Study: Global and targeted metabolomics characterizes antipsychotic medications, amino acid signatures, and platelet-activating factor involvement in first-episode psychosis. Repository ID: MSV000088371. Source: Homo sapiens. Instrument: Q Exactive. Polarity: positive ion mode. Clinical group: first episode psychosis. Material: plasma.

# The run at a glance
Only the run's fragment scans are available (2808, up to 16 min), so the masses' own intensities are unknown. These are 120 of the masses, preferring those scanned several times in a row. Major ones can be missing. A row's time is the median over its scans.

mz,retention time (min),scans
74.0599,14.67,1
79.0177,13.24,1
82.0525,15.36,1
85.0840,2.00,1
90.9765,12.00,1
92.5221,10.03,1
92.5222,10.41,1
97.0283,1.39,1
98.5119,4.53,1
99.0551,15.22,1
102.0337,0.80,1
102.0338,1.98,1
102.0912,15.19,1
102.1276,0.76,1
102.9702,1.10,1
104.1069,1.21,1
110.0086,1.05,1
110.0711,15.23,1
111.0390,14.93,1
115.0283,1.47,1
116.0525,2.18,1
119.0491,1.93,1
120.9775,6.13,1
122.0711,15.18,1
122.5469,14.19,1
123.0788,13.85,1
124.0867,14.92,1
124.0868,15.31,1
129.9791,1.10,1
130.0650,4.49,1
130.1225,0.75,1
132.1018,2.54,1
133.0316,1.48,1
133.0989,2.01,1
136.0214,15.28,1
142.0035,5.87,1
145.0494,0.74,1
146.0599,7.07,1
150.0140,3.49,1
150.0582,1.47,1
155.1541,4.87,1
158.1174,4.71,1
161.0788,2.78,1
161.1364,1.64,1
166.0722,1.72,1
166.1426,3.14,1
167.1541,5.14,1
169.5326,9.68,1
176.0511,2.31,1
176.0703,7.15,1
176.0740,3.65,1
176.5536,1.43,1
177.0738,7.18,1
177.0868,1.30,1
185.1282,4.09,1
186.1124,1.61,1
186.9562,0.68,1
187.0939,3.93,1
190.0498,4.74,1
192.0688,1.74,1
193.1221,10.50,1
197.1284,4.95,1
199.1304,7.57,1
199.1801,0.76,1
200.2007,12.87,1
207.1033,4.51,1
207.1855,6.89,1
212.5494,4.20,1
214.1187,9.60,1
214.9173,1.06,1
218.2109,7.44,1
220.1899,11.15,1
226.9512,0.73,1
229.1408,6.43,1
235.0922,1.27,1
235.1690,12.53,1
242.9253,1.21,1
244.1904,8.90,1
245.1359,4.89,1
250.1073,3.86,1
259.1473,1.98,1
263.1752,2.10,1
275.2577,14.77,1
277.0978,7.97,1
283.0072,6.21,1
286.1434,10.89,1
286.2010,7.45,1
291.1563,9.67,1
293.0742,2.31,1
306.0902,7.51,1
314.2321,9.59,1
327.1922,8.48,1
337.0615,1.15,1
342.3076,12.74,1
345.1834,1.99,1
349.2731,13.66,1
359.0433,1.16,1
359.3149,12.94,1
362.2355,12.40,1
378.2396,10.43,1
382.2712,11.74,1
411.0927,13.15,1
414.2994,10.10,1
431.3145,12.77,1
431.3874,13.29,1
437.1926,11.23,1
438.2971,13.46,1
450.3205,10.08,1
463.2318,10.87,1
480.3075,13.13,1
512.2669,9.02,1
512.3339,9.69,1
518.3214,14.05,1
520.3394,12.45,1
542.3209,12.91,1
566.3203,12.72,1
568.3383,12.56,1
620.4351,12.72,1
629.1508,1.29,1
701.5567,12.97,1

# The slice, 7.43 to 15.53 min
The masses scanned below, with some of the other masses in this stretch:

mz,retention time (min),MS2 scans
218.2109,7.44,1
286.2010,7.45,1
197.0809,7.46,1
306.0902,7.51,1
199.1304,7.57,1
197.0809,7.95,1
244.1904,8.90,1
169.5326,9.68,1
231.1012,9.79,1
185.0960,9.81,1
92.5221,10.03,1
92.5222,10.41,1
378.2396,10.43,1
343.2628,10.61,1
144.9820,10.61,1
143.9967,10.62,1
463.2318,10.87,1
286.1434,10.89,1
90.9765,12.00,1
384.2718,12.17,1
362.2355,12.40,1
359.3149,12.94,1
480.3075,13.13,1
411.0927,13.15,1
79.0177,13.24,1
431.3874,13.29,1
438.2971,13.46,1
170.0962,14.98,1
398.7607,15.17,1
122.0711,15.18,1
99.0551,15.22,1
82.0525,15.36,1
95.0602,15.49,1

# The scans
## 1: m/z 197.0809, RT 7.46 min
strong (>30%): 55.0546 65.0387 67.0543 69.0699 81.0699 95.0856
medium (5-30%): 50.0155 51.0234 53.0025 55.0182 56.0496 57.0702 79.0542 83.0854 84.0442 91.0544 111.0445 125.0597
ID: The ion is C10H13O4+.
Peaks: 51.0234 C4H3+; 53.0025 C3HO+; 55.0182 C3H3O+; 55.0546 C4H7+; 57.0702 C4H9+; 65.0387 C5H5+; 67.0543 C5H7+; 69.0699 C5H9+; 79.0542 C6H7+; 81.0699 C6H9+; 83.0854 C6H11+; 91.0544 C7H7+; 95.0856 C7H11+; 111.0445 C6H7O2+ (loss of C4H6O2); 125.0597 C7H9O2+ (loss of C3H4O2)

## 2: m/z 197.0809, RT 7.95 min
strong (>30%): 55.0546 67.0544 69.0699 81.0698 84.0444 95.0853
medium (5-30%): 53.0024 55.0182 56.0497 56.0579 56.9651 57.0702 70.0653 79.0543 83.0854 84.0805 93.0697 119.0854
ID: The ion is C10H13O4+.
Peaks: 53.0024 C3HO+; 55.0182 C3H3O+; 55.0546 C4H7+; 57.0702 C4H9+; 67.0544 C5H7+; 69.0699 C5H9+; 79.0543 C6H7+; 81.0698 C6H9+; 83.0854 C6H11+; 93.0697 C7H9+; 95.0853 C7H11+; 119.0854 C9H11+ (loss of CH2O4)

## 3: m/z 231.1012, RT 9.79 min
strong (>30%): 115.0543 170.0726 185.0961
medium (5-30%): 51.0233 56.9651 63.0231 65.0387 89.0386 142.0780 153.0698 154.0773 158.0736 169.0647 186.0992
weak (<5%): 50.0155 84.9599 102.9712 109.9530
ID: C14H15O3+; most likely C14H14O3 as [M+H]+. No structure assigned.
Peaks: 51.0233 C4H3+; 63.0231 C5H3+; 65.0387 C5H5+; 89.0386 C7H5+; 115.0543 C9H7+; 153.0698 C12H9+ (loss of C2H6O3); 169.0647 C12H9O+ (loss of C2H6O2); 170.0726 C12H10O+•; 185.0961 C13H13O+ (loss of CH2O2)

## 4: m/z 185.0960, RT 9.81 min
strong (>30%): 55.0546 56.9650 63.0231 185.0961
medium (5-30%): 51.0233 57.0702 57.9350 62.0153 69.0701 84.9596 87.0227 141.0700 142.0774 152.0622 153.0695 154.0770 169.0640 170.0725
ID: The ion is C13H13O+. Possibly formed in the source.
Peaks: 51.0233 C4H3+; 55.0546 C4H7+; 63.0231 C5H3+; 69.0701 C5H9+; 141.0700 C11H9+ (loss of C2H4O); 142.0774 C11H10+•; 152.0622 C12H8+•; 153.0695 C12H9+ (loss of CH4O); 154.0770 C12H10+•; 169.0640 C12H9O+ (loss of CH4); 170.0725 C12H10O+•; 185.0961 C13H13O+ (precursor)

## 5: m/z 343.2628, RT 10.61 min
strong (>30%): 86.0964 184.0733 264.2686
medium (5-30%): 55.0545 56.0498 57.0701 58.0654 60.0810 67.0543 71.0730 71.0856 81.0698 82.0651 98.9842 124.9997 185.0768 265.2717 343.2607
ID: By mass alone: 86.0964 C5H12N+, 82.0651 C5H8N+, 81.0698 C6H9+, 71.0856 C5H11+, 67.0543 C5H7+, 60.0810 C3H10N+, 58.0654 C3H8N+, 57.0701 C4H9+, 56.0498 C3H6N+, 55.0545 C4H7+.

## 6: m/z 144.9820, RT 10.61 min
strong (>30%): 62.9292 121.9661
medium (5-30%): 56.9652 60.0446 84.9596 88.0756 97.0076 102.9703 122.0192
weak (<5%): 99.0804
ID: Likely inorganic or metal-containing ion. This scan alone may not settle the call.

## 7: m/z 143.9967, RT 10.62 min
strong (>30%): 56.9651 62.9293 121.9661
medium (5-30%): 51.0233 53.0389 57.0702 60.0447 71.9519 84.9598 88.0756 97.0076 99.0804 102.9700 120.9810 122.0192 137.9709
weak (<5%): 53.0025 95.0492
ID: Likely inorganic or metal-containing ion.

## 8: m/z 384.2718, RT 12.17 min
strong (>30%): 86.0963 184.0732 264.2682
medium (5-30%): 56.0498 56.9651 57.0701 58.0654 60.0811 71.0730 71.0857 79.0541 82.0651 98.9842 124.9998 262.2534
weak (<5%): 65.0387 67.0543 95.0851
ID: By mass alone: 86.0963 C5H12N+, 82.0651 C5H8N+, 79.0541 C6H7+, 71.0857 C5H11+, 60.0811 C3H10N+, 58.0654 C3H8N+, 57.0701 C4H9+, 56.0498 C3H6N+.

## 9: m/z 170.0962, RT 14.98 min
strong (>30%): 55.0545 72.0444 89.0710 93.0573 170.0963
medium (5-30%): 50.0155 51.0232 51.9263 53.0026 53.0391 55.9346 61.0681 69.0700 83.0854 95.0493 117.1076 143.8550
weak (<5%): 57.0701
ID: The ion is C12H12N+.

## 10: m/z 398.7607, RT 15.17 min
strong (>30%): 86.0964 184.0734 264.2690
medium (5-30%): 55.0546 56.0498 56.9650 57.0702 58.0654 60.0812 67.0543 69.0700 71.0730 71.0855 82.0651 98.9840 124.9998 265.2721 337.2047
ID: By mass alone: 86.0964 C5H12N+, 82.0651 C5H8N+, 71.0855 C5H11+, 69.0700 C5H9+, 67.0543 C5H7+, 60.0812 C3H10N+, 58.0654 C3H8N+, 57.0702 C4H9+, 56.0498 C3H6N+, 55.0546 C4H7+.

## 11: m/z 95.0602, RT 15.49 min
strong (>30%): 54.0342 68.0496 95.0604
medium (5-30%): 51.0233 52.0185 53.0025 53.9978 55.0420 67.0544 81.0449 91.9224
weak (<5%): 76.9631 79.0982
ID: The ion is C5H7N2+.
Peaks: 51.0233 C4H3+ (loss of CH4N2); 52.0185 C3H2N+ (loss of C2H5N); 54.0342 C3H4N+ (loss of C2H3N); 68.0496 C4H6N+ (loss of HCN); 81.0449 C4H5N2+ (loss of CH2); 95.0604 C5H7N2+ (precursor)

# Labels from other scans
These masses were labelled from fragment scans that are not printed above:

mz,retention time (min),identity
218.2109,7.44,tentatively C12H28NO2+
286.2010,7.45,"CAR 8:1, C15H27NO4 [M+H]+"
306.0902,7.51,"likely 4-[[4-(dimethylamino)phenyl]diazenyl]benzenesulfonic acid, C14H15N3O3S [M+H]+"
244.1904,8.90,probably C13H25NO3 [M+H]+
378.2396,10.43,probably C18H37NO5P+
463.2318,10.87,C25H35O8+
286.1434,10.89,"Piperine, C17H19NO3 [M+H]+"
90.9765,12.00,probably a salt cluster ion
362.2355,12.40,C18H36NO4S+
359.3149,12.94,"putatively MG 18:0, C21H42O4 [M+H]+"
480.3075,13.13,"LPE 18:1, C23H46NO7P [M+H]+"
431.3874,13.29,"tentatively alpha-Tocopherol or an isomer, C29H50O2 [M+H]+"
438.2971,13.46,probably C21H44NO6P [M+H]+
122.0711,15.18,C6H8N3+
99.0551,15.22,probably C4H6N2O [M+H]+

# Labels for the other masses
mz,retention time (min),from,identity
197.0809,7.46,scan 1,C10H13O4+
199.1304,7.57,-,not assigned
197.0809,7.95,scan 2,C10H13O4+
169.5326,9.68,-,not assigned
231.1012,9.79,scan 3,probably C14H14O3 [M+H]+
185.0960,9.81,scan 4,C13H13O+
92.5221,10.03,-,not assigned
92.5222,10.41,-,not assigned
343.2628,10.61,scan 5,not assigned
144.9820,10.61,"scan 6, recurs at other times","probably an inorganic or metal-containing ion (perhaps background, or a peak's tail)"
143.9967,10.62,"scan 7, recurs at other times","probably an inorganic or metal-containing ion (perhaps background, or a peak's tail)"
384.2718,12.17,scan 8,not assigned
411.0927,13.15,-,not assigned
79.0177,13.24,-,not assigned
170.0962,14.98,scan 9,probably C12H12N+
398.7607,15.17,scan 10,not assigned
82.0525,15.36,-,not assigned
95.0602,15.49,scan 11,C5H7N2+